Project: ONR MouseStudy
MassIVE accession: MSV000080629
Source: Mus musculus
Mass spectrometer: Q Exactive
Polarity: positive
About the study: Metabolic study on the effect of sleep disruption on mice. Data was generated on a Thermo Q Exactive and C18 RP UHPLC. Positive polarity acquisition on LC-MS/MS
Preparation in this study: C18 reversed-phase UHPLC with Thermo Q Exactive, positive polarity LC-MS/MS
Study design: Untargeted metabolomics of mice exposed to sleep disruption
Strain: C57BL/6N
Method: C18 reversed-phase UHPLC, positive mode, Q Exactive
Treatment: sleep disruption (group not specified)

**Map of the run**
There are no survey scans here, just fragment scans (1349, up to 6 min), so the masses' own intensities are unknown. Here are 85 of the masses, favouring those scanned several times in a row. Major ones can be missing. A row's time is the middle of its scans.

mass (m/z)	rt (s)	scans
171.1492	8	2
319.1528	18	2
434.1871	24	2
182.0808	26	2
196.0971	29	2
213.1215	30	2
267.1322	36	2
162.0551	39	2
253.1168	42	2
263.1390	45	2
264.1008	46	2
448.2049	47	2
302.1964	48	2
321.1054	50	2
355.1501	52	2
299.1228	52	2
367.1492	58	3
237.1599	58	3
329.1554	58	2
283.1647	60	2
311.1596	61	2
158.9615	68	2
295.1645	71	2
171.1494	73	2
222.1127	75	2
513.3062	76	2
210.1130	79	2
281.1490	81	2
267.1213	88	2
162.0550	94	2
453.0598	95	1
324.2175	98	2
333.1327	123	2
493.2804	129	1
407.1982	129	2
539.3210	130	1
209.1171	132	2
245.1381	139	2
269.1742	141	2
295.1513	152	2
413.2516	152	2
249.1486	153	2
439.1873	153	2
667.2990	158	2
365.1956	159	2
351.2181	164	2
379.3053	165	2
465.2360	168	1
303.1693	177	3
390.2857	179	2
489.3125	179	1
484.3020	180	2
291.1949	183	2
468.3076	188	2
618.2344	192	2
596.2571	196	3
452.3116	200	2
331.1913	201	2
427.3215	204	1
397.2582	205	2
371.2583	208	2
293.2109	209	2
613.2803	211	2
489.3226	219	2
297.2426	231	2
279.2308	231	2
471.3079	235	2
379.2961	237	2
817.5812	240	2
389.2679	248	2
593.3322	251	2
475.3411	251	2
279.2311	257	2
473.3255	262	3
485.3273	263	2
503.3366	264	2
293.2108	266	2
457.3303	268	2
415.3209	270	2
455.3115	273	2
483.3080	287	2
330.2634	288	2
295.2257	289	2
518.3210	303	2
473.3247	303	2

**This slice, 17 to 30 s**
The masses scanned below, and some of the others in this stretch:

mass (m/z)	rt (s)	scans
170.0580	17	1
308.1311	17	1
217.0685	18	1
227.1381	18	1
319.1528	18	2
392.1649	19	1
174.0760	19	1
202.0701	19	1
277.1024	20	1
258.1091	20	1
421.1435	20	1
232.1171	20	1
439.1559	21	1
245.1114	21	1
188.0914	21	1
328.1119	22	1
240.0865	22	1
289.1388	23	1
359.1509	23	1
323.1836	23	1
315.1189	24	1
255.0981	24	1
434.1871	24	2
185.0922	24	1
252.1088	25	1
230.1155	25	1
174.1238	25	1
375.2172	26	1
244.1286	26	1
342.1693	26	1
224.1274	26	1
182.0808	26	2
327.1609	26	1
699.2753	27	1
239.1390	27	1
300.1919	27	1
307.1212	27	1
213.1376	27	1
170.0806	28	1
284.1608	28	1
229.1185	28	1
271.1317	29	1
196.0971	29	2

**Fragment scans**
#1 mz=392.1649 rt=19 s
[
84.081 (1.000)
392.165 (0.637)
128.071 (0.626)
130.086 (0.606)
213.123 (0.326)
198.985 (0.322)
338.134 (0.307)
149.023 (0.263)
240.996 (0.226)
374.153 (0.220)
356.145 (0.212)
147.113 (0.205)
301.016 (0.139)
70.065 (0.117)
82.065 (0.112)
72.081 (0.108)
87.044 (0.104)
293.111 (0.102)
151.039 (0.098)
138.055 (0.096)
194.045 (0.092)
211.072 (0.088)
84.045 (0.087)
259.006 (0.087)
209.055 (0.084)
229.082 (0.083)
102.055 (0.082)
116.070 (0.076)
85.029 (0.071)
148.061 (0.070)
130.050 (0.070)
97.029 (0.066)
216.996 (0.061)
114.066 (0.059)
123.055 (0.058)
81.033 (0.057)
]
C15H26N3O9+; most likely C15H25N3O9 as [M+H]+. No structure assigned. Class: Carboxylic acids and derivatives.
Assigned peaks:
- 70.065 = C4H8N+
- 72.081 = C4H10N+
- 81.033 = C5H5O+
- 82.065 = C5H8N+
- 84.045 = C4H6NO+
- 84.081 = C5H10N+
- 85.029 = C4H5O2+
- 87.044 = C4H7O2+
- 97.029 = C5H5O2+
- 102.055 = C4H8NO2+
- 114.066 = C4H8N3O+
- 116.070 = C5H10NO2+
- 123.055 = C6H7N2O+
- 128.071 = C6H10NO2+
- 130.050 = C5H8NO3+
- 130.086 = C6H12NO2+
- 138.055 = C7H8NO2+
- 147.113 = C6H15N2O2+
- 148.061 = C5H10NO4+
- 149.023 = C8H5O3+
- 151.039 = C8H7O3+
- 194.045 = C9H8NO4+
- 209.055 = C9H9N2O4+
- 211.072 = C9H11N2O4+
- 213.123 = C10H17N2O3+
- 229.082 = C9H13N2O5+
- 338.134 = C15H20N3O6+ (3 H2O lost)
- 356.145 = C15H22N3O7+ (2 H2O lost)
- 392.165 = C15H26N3O9+ (precursor)

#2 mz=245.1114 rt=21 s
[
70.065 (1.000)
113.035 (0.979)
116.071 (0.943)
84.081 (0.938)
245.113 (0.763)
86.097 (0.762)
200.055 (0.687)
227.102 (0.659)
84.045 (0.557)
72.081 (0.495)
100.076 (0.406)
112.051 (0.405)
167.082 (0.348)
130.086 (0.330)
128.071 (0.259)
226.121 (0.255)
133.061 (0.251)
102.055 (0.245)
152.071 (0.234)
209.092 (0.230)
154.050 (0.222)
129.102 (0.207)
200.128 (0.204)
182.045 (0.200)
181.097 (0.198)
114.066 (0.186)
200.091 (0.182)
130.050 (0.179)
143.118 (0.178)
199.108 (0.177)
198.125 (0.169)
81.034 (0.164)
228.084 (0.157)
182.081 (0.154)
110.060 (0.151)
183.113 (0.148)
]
C10H17N2O5+; most likely C10H16N2O5 as [M+H]+. No structure assigned. Class: Carboxylic acids and derivatives.
Assigned peaks:
- 70.065 = C4H8N+
- 72.081 = C4H10N+
- 81.034 = C5H5O+
- 84.045 = C4H6NO+
- 84.081 = C5H10N+
- 86.097 = C5H12N+
- 100.076 = C5H10NO+
- 102.055 = C4H8NO2+
- 110.060 = C6H8NO+
- 113.035 = C4H5N2O2+
- 116.071 = C5H10NO2+
- 128.071 = C6H10NO2+
- 129.102 = C6H13N2O+
- 130.050 = C5H8NO3+
- 130.086 = C6H12NO2+
- 133.061 = C4H9N2O3+
- 143.118 = C7H15N2O+
- 152.071 = C8H10NO2+ (C2H7NO3 lost)
- 154.050 = C7H8NO3+ (C3H9NO2 lost)
- 167.082 = C8H11N2O2+ (C2H6O3 lost)
- 181.097 = C9H13N2O2+ (CH2O2 + H2O lost)
- 182.045 = C8H8NO4+
- 182.081 = C9H12NO3+ (CH5NO2 lost)
- 183.113 = C9H15N2O2+ (CH2O3 lost)
- 199.108 = C9H15N2O3+ (CH2O2 lost)
- 200.055 = C8H10NO5+ (C2H7N lost)
- 200.091 = C9H14NO4+ (CH3NO lost)
- 209.092 = C10H13N2O3+ (2 H2O lost)
- 227.102 = C10H15N2O4+ (H2O lost)
- 245.113 = C10H17N2O5+ (precursor)
Candidates for C10H16N2O5 [M+H]+, with the chance of each:
- Prolylglutamic acid, O=C(O)CCC(NC(=O)C1CCCN1)C(=O)O, p=0.11
- Glu-Pro, NC(CCC(=O)O)C(=O)N1CCCC1C(=O)O, p=0.06
- other, p=0.83

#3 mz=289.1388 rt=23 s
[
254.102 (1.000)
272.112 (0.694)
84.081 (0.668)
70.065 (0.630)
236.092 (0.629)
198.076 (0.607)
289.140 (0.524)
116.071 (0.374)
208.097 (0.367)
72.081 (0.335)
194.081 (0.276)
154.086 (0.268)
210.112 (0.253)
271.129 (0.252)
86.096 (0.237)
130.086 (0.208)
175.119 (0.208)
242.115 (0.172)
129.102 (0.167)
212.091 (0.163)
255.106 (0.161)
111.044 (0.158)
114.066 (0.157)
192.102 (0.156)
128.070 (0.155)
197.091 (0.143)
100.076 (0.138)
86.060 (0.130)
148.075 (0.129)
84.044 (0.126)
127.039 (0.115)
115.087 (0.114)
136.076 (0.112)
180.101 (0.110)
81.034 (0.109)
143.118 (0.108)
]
C12H21N2O6+; most likely C12H20N2O6 as [M+H]+. No structure assigned.
Assigned peaks:
- 70.065 = C4H8N+
- 72.081 = C4H10N+
- 81.034 = C5H5O+
- 84.044 = C4H6NO+
- 84.081 = C5H10N+
- 86.060 = C4H8NO+
- 86.096 = C5H12N+
- 100.076 = C5H10NO+
- 111.044 = C6H7O2+
- 115.087 = C5H11N2O+
- 116.071 = C5H10NO2+
- 127.039 = C6H7O3+
- 128.070 = C6H10NO2+
- 129.102 = C6H13N2O+
- 130.086 = C6H12NO2+
- 136.076 = C8H10NO+
- 143.118 = C7H15N2O+
- 148.075 = C9H10NO+
- 154.086 = C8H12NO2+
- 180.101 = C10H14NO2+
- 192.102 = C11H14NO2+
- 194.081 = C10H12NO3+
- 197.091 = C9H13N2O3+ (C3H8O3 lost)
- 198.076 = C9H12NO4+ (C3H9NO2 lost)
- 208.097 = C11H14NO3+
- 210.112 = C11H16NO3+ (CH5NO3 lost)
- 212.091 = C10H14NO4+ (C2H7NO2 lost)
- 236.092 = C12H14NO4+ (2 H2O + NH3 lost)
- 254.102 = C12H16NO5+ (H2O + NH3 lost)
- 271.129 = C12H19N2O5+ (H2O lost)
- 272.112 = C12H18NO6+ (NH3 lost)
- 289.140 = C12H21N2O6+ (precursor)

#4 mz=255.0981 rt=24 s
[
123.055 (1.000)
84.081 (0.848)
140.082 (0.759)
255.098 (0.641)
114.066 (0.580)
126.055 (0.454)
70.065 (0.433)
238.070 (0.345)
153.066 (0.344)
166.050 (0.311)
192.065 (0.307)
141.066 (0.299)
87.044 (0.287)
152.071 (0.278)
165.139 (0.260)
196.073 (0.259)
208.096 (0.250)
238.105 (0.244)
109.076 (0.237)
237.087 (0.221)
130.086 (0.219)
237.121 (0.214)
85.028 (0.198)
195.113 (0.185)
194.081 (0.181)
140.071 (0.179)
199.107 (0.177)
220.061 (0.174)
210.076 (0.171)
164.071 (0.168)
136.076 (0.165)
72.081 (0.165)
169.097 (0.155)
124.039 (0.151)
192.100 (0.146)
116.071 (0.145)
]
The ion is C11H15N2O5+.
Assigned peaks:
- 70.065 = C4H8N+
- 72.081 = C4H10N+
- 84.081 = C5H10N+
- 85.028 = C4H5O2+
- 87.044 = C4H7O2+
- 109.076 = C6H9N2+
- 123.055 = C6H7N2O+
- 124.039 = C6H6NO2+
- 126.055 = C6H8NO2+
- 130.086 = C6H12NO2+
- 136.076 = C8H10NO+
- 140.071 = C7H10NO2+
- 141.066 = C6H9N2O2+
- 152.071 = C8H10NO2+
- 153.066 = C7H9N2O2+
- 164.071 = C9H10NO2+ (C2H5NO3 lost)
- 166.050 = C8H8NO3+ (C3H7NO2 lost)
- 169.097 = C8H13N2O2+ (C3H2O3 lost)
- 192.065 = C10H10NO3+ (CH5NO2 lost)
- 194.081 = C10H12NO3+ (CH3NO2 lost)
- 199.107 = C9H15N2O3+ (C2O2 lost)
- 210.076 = C10H12NO4+ (CH3NO lost)
- 220.061 = C11H10NO4+ (H2O + NH3 lost)
- 237.087 = C11H13N2O4+ (H2O lost)
- 238.070 = C11H12NO5+ (NH3 lost)
- 255.098 = C11H15N2O5+ (precursor)

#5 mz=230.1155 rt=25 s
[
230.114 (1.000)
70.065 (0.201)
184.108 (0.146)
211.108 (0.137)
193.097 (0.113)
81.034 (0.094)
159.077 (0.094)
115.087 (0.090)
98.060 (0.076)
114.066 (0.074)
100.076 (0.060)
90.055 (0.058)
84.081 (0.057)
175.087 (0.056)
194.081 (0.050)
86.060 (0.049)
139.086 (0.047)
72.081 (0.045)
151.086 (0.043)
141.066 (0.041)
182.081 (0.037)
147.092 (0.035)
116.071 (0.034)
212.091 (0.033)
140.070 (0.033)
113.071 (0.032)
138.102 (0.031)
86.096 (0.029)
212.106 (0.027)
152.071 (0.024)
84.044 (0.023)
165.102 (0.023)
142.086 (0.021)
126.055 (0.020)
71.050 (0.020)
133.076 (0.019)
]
Losses from the precursor: H2O to 212.106. Low-mass fragments fit 116.071 C5H10NO2+, 115.087 C5H11N2O+, 90.055 C3H8NO2+, 86.096 C5H12N+, 86.060 C4H8NO+, 84.081 C5H10N+, 84.044 C4H6NO+, 72.081 C4H10N+, 70.065 C4H8N+. Commonly read as 84.081 (lysine or pipecolate immonium), 70.065 (proline immonium), though other structures fit. No confident formula. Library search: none.

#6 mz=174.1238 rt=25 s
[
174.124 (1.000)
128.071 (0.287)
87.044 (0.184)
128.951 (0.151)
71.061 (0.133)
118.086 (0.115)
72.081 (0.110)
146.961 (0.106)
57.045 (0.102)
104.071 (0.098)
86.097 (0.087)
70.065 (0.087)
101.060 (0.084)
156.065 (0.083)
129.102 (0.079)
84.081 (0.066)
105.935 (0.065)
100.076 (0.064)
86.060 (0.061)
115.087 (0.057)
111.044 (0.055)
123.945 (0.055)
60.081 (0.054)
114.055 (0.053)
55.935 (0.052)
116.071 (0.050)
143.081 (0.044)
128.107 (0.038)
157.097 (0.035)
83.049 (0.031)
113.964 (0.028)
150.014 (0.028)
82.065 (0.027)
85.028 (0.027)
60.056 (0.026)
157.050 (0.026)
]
C7H16N3O2+; most likely C7H15N3O2 as [M+H]+. No structure assigned.
Assigned peaks:
- 57.045 = C2H5N2+
- 60.081 = C3H10N+
- 70.065 = C4H8N+
- 71.061 = C3H7N2+
- 72.081 = C4H10N+
- 82.065 = C5H8N+ (C2H8N2O2 lost)
- 83.049 = C5H7O+ (C2H9N3O lost)
- 84.081 = C5H10N+ (C2H6N2O2 lost)
- 85.028 = C4H5O2+ (C3H11N3 lost)
- 86.060 = C4H8NO+ (C3H8N2O lost)
- 86.097 = C5H12N+ (C2H4N2O2 lost)
- 87.044 = C4H7O2+ (C3H9N3 lost)
- 100.076 = C5H10NO+ (C2H6N2O lost)
- 101.060 = C5H9O2+ (C2H7N3 lost)
- 104.071 = C4H10NO2+ (C3H6N2 lost)
- 114.055 = C5H8NO2+ (C2H8N2 lost)
- 115.087 = C5H11N2O+ (C2H5NO lost)
- 116.071 = C5H10NO2+ (C2H6N2 lost)
- 118.086 = C5H12NO2+ (C2H4N2 lost)
- 128.071 = C6H10NO2+ (CH6N2 lost)
- 129.102 = C6H13N2O+ (CH3NO lost)
- 143.081 = C6H11N2O2+ (CH5N lost)
- 157.097 = C7H13N2O2+ (NH3 lost)
- 174.124 = C7H16N3O2+ (precursor)

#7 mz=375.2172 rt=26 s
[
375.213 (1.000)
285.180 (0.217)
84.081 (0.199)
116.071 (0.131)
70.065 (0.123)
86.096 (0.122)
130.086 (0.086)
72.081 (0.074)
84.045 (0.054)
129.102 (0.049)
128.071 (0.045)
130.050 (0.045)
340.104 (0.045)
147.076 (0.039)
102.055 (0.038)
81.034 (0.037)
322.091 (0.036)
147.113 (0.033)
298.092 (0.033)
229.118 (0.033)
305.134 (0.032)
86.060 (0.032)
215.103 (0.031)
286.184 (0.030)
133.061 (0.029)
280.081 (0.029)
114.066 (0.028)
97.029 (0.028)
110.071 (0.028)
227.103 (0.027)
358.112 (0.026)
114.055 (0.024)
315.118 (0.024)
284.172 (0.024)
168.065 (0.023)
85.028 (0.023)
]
Low-mass fragments fit 130.050 C5H8NO3+, 116.071 C5H10NO2+, 114.055 C5H8NO2+, 102.055 C4H8NO2+, 86.096 C5H12N+, 86.060 C4H8NO+, 85.028 C4H5O2+, 84.081 C5H10N+, 84.045 C4H6NO+, 72.081 C4H10N+, 70.065 C4H8N+. Commonly read as 86.096 (leucine or isoleucine immonium), 84.081 (lysine or pipecolate immonium), 84.045 (glutamate or glutamine fragment), though other structures fit. No confident formula. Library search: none.

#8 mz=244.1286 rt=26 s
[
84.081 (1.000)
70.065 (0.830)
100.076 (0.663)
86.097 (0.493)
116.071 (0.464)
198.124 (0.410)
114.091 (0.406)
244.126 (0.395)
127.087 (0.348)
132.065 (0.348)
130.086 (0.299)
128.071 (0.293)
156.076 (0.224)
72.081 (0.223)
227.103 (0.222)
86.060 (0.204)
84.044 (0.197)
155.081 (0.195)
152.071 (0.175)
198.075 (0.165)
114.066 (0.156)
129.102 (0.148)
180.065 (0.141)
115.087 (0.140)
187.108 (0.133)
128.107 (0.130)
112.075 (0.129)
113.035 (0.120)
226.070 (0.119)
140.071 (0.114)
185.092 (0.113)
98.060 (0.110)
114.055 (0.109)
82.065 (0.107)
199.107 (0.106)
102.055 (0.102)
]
C10H18N3O4+; most likely C10H17N3O4 as [M+H]+. No structure assigned.
Assigned peaks:
- 70.065 = C4H8N+
- 72.081 = C4H10N+
- 82.065 = C5H8N+
- 84.044 = C4H6NO+
- 84.081 = C5H10N+
- 86.060 = C4H8NO+
- 86.097 = C5H12N+
- 98.060 = C5H8NO+
- 100.076 = C5H10NO+
- 102.055 = C4H8NO2+
- 112.075 = C6H10NO+
- 113.035 = C4H5N2O2+
- 114.055 = C5H8NO2+
- 114.066 = C4H8N3O+
- 114.091 = C6H12NO+
- 115.087 = C5H11N2O+
- 116.071 = C5H10NO2+
- 127.087 = C6H11N2O+
- 128.071 = C6H10NO2+
- 128.107 = C7H14NO+
- 129.102 = C6H13N2O+
- 130.086 = C6H12NO2+
- 132.065 = C5H10NO3+
- 140.071 = C7H10NO2+
- 152.071 = C8H10NO2+ (C2H8N2O2 lost)
- 155.081 = C7H11N2O2+ (C3H7NO2 lost)
- 156.076 = C6H10N3O2+ (C4H8O2 lost)
- 180.065 = C9H10NO3+
- 185.092 = C8H13N2O3+ (C2H5NO lost)
- 187.108 = C8H15N2O3+ (C2H3NO lost)
- 198.075 = C9H12NO4+ (CH6N2 lost)
- 198.124 = C9H16N3O2+ (CH2O2 lost)
- 199.107 = C9H15N2O3+ (CH3NO lost)
- 227.103 = C10H15N2O4+ (NH3 lost)
- 244.126 = C10H18N3O4+ (precursor)

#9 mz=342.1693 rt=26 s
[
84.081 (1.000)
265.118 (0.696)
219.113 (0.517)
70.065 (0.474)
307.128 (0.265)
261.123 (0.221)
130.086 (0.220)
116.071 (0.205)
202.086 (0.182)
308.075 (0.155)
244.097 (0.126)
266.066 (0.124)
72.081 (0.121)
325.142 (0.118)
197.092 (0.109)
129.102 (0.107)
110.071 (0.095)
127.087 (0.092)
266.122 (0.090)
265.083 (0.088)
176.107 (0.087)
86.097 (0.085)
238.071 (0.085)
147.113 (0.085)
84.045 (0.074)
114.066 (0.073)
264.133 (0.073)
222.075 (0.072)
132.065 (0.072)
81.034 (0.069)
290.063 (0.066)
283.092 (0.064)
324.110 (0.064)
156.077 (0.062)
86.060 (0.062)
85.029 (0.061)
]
Likely metal adduct ion.

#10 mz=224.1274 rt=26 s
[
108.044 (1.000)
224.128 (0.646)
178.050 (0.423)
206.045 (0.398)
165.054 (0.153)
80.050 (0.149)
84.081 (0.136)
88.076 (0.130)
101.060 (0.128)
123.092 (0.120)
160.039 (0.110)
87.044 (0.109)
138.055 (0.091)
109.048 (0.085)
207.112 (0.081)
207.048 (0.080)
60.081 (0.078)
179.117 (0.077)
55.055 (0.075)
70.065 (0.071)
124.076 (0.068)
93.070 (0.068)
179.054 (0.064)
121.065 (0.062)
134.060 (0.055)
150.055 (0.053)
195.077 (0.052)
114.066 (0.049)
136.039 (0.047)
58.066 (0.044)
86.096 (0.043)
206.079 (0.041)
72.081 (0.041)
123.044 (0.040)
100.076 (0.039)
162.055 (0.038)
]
Best ion formula, uncertain: C12H18NO3+.
Assigned peaks:
- 55.055 = C4H7+
- 58.066 = C3H8N+
- 60.081 = C3H10N+
- 70.065 = C4H8N+
- 72.081 = C4H10N+
- 80.050 = C5H6N+
- 84.081 = C5H10N+
- 86.096 = C5H12N+
- 87.044 = C4H7O2+
- 88.076 = C4H10NO+
- 93.070 = C7H9+
- 101.060 = C5H9O2+
- 108.044 = C6H6NO+
- 121.065 = C8H9O+
- 123.044 = C7H7O2+
- 124.076 = C7H10NO+
- 134.060 = C8H8NO+ (C4H10O2 lost)
- 136.039 = C7H6NO2+ (C5H12O lost)
- 138.055 = C7H8NO2+ (C5H10O lost)
- 150.055 = C8H8NO2+ (C4H10O lost)
- 165.054 = C9H9O3+ (C3H9N lost)
- 224.128 = C12H18NO3+ (precursor)

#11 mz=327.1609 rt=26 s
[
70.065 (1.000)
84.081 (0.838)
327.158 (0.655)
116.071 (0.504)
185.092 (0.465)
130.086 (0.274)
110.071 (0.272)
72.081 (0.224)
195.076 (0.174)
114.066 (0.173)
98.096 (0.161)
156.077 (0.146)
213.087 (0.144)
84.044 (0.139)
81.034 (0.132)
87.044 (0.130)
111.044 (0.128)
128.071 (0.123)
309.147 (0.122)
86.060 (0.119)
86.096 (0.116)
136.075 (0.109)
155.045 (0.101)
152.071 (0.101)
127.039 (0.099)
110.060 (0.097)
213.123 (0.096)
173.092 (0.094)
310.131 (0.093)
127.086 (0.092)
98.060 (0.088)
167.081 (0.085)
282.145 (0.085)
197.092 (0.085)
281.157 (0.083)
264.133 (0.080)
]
Low-mass fragments fit 116.071 C5H10NO2+, 98.096 C6H12N+, 87.044 C4H7O2+, 86.096 C5H12N+, 86.060 C4H8NO+, 84.081 C5H10N+, 84.044 C4H6NO+, 72.081 C4H10N+, 70.065 C4H8N+. Commonly read as 84.081 (lysine or pipecolate immonium), 70.065 (proline immonium), though other structures fit. No confident formula. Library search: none.

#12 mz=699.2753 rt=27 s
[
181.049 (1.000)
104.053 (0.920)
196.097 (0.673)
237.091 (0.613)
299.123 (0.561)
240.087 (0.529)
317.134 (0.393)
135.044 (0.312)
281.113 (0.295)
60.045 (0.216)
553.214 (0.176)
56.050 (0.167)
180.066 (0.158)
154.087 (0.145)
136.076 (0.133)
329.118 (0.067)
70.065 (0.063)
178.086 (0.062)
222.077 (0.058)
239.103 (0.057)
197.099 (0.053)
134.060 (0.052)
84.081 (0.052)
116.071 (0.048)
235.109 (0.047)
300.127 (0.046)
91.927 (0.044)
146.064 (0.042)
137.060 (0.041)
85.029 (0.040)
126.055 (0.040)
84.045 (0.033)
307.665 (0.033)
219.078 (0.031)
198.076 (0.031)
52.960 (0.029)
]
Low-mass fragments fit 84.081 C5H10N+, 70.065 C4H8N+, 60.045 C2H6NO+, 56.050 C3H6N+. No confident formula. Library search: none.

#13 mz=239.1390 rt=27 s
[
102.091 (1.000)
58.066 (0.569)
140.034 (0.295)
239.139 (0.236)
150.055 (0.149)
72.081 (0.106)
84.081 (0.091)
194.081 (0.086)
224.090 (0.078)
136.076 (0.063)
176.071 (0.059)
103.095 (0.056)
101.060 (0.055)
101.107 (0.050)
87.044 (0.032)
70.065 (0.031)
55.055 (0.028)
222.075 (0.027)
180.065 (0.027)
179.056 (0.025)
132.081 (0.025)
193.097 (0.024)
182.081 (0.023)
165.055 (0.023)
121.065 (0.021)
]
The ion is C12H19N2O3+. This scan alone may not settle the call.
Assigned peaks:
- 58.066 = C3H8N+
- 72.081 = C4H10N+
- 84.081 = C5H10N+
- 101.060 = C5H9O2+
- 101.107 = C5H13N2+
- 102.091 = C5H12NO+
- 136.076 = C8H10NO+
- 140.034 = C6H6NO3+ (C6H13N lost)
- 150.055 = C8H8NO2+ (C4H11NO lost)
- 176.071 = C10H10NO2+
- 194.081 = C10H12NO3+ (C2H7N lost)
- 239.139 = C12H19N2O3+ (precursor)

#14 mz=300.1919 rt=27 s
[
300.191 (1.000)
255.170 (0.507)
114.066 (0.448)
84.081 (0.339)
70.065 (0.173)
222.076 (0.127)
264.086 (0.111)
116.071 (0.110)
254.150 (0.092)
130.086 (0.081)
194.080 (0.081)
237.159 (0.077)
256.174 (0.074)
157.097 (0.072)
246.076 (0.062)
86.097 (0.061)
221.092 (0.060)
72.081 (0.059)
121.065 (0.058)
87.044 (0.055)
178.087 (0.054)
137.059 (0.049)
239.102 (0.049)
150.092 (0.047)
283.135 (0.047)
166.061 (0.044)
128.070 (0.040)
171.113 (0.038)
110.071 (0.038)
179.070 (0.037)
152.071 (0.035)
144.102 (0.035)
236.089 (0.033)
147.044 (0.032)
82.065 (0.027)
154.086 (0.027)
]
Best ion formula, uncertain: C14H26N3O4+. This scan alone may not settle the call.
Assigned peaks:
- 70.065 = C4H8N+
- 72.081 = C4H10N+
- 82.065 = C5H8N+
- 84.081 = C5H10N+
- 86.097 = C5H12N+
- 87.044 = C4H7O2+
- 110.071 = C5H8N3+
- 114.066 = C4H8N3O+
- 121.065 = C8H9O+
- 128.070 = C6H10NO2+
- 130.086 = C6H12NO2+
- 137.059 = C8H9O2+
- 144.102 = C7H14NO2+
- 147.044 = C9H7O2+
- 150.092 = C9H12NO+
- 152.071 = C8H10NO2+
- 154.086 = C8H12NO2+
- 157.097 = C7H13N2O2+
- 171.113 = C8H15N2O2+
- 237.159 = C13H21N2O2+ (CH5NO2 lost)
- 254.150 = C12H20N3O3+ (C2H6O lost)
- 255.170 = C13H23N2O3+ (CH3NO lost)
- 300.191 = C14H26N3O4+ (precursor)

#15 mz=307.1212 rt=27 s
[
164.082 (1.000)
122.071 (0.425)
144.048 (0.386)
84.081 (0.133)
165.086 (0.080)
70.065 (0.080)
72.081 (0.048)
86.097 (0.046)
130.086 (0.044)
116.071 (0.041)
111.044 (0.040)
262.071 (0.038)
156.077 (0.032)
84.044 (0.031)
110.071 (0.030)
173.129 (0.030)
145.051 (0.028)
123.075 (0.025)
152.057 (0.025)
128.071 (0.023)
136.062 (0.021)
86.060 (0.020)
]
C14H19N4O2S+; most likely C14H19N4O2S as [M]+. No structure assigned.
Assigned peaks:
- 70.065 = C4H8N+
- 72.081 = C4H10N+
- 84.081 = C5H10N+
- 86.097 = C5H12N+
- 116.071 = C5H10NO2+
- 122.071 = C6H8N3+
- 130.086 = C6H12NO2+
- 144.048 = C6H10NOS+
- 164.082 = C8H10N3O+
Candidates for C14H19N4O2S [M]+, with the chance of each:
- CC(=O)Nc1nc(C)ncc1C[n+]1csc(CCO)c1C (in silico), p=0.16
- CC(=O)OCCc1sc[n+](Cc2cnc(C)nc2N)c1C, p=0.08
- CC(=O)Nc1ccc(C[n+]2csc(CCO)c2C)c(N)n1, p=0.05
- other, p=0.71

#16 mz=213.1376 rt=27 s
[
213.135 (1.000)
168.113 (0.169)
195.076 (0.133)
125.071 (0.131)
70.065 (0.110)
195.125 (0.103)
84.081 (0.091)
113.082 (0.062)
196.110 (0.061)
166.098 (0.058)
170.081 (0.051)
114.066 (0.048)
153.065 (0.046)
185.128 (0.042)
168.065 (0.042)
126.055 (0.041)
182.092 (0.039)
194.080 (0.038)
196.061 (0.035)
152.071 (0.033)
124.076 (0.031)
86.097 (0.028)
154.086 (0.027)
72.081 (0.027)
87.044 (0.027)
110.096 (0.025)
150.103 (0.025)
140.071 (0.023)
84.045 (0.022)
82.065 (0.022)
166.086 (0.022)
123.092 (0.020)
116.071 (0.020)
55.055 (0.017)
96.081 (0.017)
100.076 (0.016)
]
Low-mass fragments fit 123.092 C7H11N2+, 110.096 C7H12N+, 96.081 C6H10N+, 86.097 C5H12N+, 84.081 C5H10N+, 82.065 C5H8N+, 72.081 C4H10N+, 70.065 C4H8N+, 55.055 C4H7+. Commonly read as 86.097 (leucine or isoleucine immonium), 84.081 (lysine or pipecolate immonium), 70.065 (proline immonium), though other structures fit. No confident formula. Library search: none.

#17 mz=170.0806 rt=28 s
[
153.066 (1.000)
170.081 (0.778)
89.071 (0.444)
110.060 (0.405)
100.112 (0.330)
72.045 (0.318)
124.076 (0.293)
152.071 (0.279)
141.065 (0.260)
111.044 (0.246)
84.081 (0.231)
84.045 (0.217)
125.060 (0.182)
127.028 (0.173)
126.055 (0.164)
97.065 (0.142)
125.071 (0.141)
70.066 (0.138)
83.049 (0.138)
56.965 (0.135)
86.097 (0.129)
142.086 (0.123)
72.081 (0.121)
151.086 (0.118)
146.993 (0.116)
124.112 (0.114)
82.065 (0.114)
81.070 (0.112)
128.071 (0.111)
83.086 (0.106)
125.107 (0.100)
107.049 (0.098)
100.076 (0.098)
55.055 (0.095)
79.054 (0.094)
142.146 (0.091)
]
C8H12NO3+; most likely C8H11NO3 as [M+H]+. No structure assigned.
Assigned peaks:
- 55.055 = C4H7+
- 70.066 = C4H8N+
- 72.045 = C3H6NO+ (C5H6O2 lost)
- 72.081 = C4H10N+ (C4H2O3 lost)
- 79.054 = C6H7+ (C2H5NO3 lost)
- 81.070 = C6H9+ (C2H3NO3 lost)
- 82.065 = C5H8N+ (C3H4O3 lost)
- 83.049 = C5H7O+ (C3H5NO2 lost)
- 83.086 = C6H11+ (C2HNO3 lost)
- 84.045 = C4H6NO+ (C4H6O2 lost)
- 84.081 = C5H10N+ (C3H2O3 lost)
- 86.097 = C5H12N+ (C3O3 lost)
- 97.065 = C6H9O+ (C2H3NO2 lost)
- 100.076 = C5H10NO+ (C3H2O2 lost)
- 107.049 = C7H7O+ (CH5NO2 lost)
- 110.060 = C6H8NO+ (C2H4O2 lost)
- 111.044 = C6H7O2+ (C2H5NO lost)
- 124.076 = C7H10NO+ (CH2O2 lost)
- 125.060 = C7H9O2+ (CH3NO lost)
- 126.055 = C6H8NO2+ (C2H4O lost)
- 128.071 = C6H10NO2+ (C2H2O lost)
- 142.086 = C7H12NO2+ (CO lost)
- 152.071 = C8H10NO2+ (H2O lost)
- 170.081 = C8H12NO3+ (precursor)

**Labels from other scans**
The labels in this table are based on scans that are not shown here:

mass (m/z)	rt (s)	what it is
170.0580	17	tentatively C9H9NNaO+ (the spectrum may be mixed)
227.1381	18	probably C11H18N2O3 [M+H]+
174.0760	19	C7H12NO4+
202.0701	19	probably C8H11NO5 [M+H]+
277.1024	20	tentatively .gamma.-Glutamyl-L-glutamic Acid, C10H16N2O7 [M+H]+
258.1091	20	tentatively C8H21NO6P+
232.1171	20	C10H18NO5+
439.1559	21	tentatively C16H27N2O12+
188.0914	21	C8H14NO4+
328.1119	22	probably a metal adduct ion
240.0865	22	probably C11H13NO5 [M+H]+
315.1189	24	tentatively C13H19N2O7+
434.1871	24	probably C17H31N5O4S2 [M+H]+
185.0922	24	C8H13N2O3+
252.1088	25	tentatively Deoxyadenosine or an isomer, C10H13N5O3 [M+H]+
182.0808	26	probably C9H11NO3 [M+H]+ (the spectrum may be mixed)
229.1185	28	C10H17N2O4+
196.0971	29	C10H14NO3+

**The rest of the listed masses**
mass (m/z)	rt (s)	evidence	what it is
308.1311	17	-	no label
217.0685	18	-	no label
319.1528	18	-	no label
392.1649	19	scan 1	probably C15H25N3O9 [M+H]+
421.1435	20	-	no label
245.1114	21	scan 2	probably C10H16N2O5 [M+H]+
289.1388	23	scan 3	probably C12H20N2O6 [M+H]+
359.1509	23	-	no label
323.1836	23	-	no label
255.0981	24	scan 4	C11H15N2O5+
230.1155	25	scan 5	no label
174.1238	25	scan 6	probably C7H15N3O2 [M+H]+
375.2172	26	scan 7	no label
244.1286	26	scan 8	probably C10H17N3O4 [M+H]+
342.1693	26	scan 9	probably a metal adduct ion
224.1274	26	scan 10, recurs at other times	tentatively C12H18NO3+ (perhaps background, or a peak's tail)
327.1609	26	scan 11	no label
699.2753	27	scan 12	no label
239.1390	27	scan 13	probably C12H19N2O3+
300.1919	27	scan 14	tentatively C14H26N3O4+
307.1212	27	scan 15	probably C14H19N4O2S [M]+
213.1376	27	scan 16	no label
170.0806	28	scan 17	probably C8H11NO3 [M+H]+
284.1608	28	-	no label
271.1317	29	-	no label